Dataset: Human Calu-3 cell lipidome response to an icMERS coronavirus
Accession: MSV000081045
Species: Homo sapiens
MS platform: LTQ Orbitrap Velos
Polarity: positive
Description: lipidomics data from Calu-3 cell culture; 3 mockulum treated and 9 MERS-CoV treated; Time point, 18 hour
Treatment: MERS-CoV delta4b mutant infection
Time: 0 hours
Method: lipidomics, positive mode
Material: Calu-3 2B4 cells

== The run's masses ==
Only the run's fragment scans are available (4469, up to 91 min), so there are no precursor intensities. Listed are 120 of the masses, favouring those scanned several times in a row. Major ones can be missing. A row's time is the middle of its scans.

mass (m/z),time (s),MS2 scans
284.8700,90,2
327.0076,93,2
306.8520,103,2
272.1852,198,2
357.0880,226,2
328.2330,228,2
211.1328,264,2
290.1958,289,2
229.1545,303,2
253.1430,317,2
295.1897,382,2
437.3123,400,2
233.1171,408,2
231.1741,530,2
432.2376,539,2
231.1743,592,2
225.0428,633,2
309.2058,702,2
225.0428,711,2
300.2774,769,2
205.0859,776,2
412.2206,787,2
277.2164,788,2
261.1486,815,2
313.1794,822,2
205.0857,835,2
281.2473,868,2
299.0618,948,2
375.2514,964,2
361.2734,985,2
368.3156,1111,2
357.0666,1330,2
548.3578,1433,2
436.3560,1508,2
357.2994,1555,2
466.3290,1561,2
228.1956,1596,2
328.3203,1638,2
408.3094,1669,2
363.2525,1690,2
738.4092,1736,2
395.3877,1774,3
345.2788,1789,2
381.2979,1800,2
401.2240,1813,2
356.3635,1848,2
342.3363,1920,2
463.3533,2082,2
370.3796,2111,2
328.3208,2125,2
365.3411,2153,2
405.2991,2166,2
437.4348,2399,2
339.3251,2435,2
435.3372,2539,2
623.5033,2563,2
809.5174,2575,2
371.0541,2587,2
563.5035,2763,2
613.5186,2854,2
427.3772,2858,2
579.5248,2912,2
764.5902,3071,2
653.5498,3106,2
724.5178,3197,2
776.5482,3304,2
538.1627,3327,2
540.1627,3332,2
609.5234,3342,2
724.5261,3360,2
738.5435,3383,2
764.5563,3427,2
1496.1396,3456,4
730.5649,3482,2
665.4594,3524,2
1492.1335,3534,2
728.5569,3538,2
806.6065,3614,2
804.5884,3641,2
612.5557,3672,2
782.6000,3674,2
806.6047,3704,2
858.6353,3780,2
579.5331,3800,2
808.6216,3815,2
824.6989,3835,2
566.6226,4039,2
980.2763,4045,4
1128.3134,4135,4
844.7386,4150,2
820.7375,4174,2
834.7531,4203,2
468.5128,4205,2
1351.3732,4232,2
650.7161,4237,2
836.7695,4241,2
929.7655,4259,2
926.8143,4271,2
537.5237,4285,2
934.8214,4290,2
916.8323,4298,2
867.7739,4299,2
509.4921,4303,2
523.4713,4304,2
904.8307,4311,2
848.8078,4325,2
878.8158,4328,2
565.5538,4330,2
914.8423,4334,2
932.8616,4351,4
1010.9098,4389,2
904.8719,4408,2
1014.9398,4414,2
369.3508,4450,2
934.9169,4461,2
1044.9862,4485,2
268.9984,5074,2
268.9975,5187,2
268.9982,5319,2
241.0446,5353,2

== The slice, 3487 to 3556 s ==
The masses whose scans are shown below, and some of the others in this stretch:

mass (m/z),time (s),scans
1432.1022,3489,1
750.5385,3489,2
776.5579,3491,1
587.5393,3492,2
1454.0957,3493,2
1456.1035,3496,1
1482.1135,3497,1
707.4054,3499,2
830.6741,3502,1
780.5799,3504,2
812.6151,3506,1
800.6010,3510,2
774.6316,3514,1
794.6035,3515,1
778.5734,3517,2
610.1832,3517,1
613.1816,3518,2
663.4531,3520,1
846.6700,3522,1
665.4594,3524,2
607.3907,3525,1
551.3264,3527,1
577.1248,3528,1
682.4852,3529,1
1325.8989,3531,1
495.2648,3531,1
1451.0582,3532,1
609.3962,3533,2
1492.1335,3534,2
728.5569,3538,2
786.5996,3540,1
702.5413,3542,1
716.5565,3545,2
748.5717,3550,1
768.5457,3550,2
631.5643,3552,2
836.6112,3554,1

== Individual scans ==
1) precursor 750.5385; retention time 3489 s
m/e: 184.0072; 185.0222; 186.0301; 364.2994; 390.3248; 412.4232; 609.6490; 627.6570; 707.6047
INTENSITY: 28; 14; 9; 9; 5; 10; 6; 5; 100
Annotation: Ion formula C41H78NNaO7P+; adduct and structure open. This scan alone may not settle the call. Much of the strong signal is not assigned to this ion.

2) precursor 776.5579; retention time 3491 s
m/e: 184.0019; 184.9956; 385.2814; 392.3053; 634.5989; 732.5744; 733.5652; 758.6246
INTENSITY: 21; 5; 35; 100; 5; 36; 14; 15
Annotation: Tentative composition C45H79NO7P+.

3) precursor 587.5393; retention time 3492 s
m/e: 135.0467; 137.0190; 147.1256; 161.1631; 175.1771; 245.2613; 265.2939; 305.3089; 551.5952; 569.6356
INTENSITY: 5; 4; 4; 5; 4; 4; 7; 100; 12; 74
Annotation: Tentative composition C39H71O3+. This scan alone may not settle the call. Much of the strong signal is not assigned to this ion.

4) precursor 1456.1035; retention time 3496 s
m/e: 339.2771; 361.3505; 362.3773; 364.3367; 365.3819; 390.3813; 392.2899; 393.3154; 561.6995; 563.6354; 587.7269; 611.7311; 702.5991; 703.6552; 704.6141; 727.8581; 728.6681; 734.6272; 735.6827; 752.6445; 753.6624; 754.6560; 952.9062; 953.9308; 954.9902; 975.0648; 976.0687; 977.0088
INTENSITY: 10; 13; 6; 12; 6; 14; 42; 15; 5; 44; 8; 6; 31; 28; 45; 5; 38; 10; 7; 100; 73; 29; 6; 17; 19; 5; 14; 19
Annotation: Tentative composition C82H157N2O14P2+. Another ion of the same compound would help confirm this. Much of the strong signal is not assigned to this ion.

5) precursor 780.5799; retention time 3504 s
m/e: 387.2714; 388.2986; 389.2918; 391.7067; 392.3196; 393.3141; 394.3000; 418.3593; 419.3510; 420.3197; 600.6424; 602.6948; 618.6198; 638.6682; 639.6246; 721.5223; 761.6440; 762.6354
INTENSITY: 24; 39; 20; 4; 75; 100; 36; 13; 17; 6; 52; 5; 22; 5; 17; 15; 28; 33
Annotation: Tentative composition C45H81NO7P+. The selected precursor is its M+2 isotope peak.

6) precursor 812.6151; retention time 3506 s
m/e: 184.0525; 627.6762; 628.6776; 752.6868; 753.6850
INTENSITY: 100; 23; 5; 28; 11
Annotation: Tentatively the lipid PC 38:3 (C46H86NO8P, [M+H]+).

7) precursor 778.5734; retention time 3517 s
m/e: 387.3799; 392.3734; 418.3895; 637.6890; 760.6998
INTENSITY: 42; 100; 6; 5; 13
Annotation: Ion formula C45H81NO7P+; adduct and structure open. This scan alone may not settle the call. Much of the strong signal is not assigned to this ion.

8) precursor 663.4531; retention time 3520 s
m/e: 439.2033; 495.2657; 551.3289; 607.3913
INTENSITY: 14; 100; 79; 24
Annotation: [M+H]+ of C42H63O4P; probably Tris(2,4-di-tert-butylphenyl)phosphate, CC(C)(C)c1ccc(OP(=O)(Oc2ccc(C(C)(C)C)cc2C(C)(C)C)Oc2ccc(C(C)(C)C)cc2C(C)(C)C)c(C(C)(C)C)c1 or a near isomer. Class: Organic phosphoric acids and derivatives.
Annotated peaks: 607.3913 = C38H56O4P+ (C4H8 lost); 551.3289 = C34H48O4P+ (C8H16 lost); 495.2657 = C30H40O4P+ (C12H24 lost); 439.2033 = C26H32O4P+
Ranked candidates for C42H63O4P [M+H]+: Tris(2,4-di-tert-butylphenyl)phosphate, CC(C)(C)c1ccc(OP(=O)(Oc2ccc(C(C)(C)C)cc2C(C)(C)C)Oc2ccc(C(C)(C)C)cc2C(C)(C)C)c(C(C)(C)C)c1, p=0.40; tris(3,5-ditert-butylphenyl) phosphate, CC(C)(C)c1cc(OP(=O)(Oc2cc(C(C)(C)C)cc(C(C)(C)C)c2)Oc2cc(C(C)(C)C)cc(C(C)(C)C)c2)cc(C(C)(C)C)c1, p=0.04; not listed, p=0.56

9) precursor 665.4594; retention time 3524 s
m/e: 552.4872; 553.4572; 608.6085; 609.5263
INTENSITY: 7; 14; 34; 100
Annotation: Ion formula C42H64O4P+; adduct and structure open. The selected precursor is its M+2 isotope peak.

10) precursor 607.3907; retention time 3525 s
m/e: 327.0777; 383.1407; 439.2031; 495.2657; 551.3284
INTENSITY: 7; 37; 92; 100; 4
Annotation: Likely formula C38H55O4P ([M+H]+, ion C38H56O4P+). Class: Organic phosphoric acids and derivatives.
Annotated peaks: 551.3284 = C34H48O4P+ (C4H8 lost); 495.2657 = C30H40O4P+ (C8H16 lost); 439.2031 = C26H32O4P+ (C12H24 lost); 383.1407 = C22H24O4P+; 327.0777 = C18H16O4P+
Ranked candidates for C38H55O4P [M+H]+: CC(C)(C)c1ccc(OP(=O)(Oc2ccc(C(C)(C)C)cc2C(C)(C)C)Oc2ccc(C(C)(C)C)cc2C(C)(C)C)cc1 (in silico), p=0.16; (2-tert-butylphenyl) bis(2,4-ditert-butylphenyl) phosphate, CC(C)(C)c1ccc(OP(=O)(Oc2ccccc2C(C)(C)C)Oc2ccc(C(C)(C)C)cc2C(C)(C)C)c(C(C)(C)C)c1, p=0.04; not listed, p=0.80

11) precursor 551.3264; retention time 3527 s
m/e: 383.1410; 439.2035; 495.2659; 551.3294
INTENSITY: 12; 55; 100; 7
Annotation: Likely formula C34H47O4P ([M+H]+, ion C34H48O4P+).
Annotated peaks: 551.3294 = C34H48O4P+ (precursor); 495.2659 = C30H40O4P+ (C4H8 lost); 439.2035 = C26H32O4P+ (C8H16 lost); 383.1410 = C22H24O4P+ (C12H24 lost)
Ranked candidates for C34H47O4P [M+H]+: bis(2,4-ditert-butylphenyl) phenyl phosphate, CC(C)(C)c1ccc(OP(=O)(Oc2ccccc2)Oc2ccc(C(C)(C)C)cc2C(C)(C)C)c(C(C)(C)C)c1, p=0.28; CC(C)(C)c1ccc(OP(=O)(Oc2ccc(C(C)(C)C)cc2)Oc2ccc(C(C)(C)C)cc2C(C)(C)C)cc1 (in silico), p=0.03; not listed, p=0.69

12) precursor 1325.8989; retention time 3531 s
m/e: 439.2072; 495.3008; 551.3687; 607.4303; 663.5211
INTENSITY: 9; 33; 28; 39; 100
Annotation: Ion formula C84H127O8P2+; adduct and structure open. Another ion of the same compound would help confirm this. Much of the strong signal is not assigned to this ion.

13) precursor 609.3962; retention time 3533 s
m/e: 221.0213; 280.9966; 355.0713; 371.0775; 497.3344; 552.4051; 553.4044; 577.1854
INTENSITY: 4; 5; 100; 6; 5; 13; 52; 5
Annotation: Tentative composition C38H56O4P+. The selected precursor is its M+2 isotope peak.

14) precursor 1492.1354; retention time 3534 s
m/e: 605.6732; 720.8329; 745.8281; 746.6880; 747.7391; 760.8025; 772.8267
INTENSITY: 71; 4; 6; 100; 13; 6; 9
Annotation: Tentative composition C82H161N2O16P2+. Another ion of the same compound would help confirm this. Much of the strong signal is not assigned to this ion.

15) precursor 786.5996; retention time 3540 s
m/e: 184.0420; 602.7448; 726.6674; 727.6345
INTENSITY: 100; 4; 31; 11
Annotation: Tentative composition C44H85NO8P+. This scan alone may not settle the call.

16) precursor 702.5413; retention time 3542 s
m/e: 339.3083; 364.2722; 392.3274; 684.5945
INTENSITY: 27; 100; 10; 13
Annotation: Ion formula C39H77NO7P+; adduct and structure open. Class: Glycerophospholipids. This scan alone may not settle the call.
Annotated peaks: 392.3274 = C21H47NO3P+

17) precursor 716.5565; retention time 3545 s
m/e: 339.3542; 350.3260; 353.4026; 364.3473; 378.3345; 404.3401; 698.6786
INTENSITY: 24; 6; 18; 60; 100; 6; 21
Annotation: Tentative composition C40H79NO7P+. This scan alone may not settle the call.

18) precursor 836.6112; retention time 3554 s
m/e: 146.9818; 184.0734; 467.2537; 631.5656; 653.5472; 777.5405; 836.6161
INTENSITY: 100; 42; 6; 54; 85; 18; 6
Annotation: Likely formula C46H88NO8P ([M+Na]+, ion C46H88NNaO8P+). Class: Glycerophospholipids. This scan alone may not settle the call.
Annotated peaks: 836.6161 = C46H88NNaO8P+ (precursor); 777.5405 = C43H79NaO8P+ (C3H9N lost); 467.2537 = C23H41NaO6P+; 146.9818 = C2H5NaO4P+

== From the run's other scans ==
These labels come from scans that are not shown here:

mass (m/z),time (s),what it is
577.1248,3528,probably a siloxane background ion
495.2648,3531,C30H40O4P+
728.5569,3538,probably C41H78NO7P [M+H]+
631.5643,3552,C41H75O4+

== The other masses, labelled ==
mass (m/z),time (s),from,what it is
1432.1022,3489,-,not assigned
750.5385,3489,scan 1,probably C41H78NNaO7P+ (the spectrum may be mixed)
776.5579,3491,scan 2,tentatively C45H79NO7P+
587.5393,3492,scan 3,tentatively C39H71O3+ (the spectrum may be mixed)
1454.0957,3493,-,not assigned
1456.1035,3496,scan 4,tentatively C82H157N2O14P2+ (the spectrum may be mixed)
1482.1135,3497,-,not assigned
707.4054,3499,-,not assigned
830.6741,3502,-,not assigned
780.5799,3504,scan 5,perhaps an isotope peak of C45H81NO7P+
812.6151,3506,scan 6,"tentatively PC 38:3, C46H86NO8P [M+H]+"
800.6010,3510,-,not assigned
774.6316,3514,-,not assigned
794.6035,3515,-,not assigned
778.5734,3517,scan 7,probably C45H81NO7P+ (the spectrum may be mixed)
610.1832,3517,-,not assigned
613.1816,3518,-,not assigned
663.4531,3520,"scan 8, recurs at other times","likely Tris(2,4-di-tert-butylphenyl)phosphate or an isomer, C42H63O4P [M+H]+, usually a lab contaminant (perhaps background, or a peak's tail)"
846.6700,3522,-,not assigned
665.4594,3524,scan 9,perhaps an isotope peak of C42H64O4P+
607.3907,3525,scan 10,probably C38H55O4P [M+H]+
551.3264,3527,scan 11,probably C34H47O4P [M+H]+
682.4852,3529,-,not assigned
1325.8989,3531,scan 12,probably C84H127O8P2+ (the spectrum may be mixed)
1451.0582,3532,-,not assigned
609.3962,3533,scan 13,perhaps an isotope peak of C38H56O4P+
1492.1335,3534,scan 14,tentatively C82H161N2O16P2+ (the spectrum may be mixed)
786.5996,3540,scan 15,tentatively C44H85NO8P+
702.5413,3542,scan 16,probably C39H77NO7P+
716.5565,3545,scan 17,tentatively C40H79NO7P+
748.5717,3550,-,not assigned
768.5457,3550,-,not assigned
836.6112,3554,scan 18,probably C46H88NO8P [M+Na]+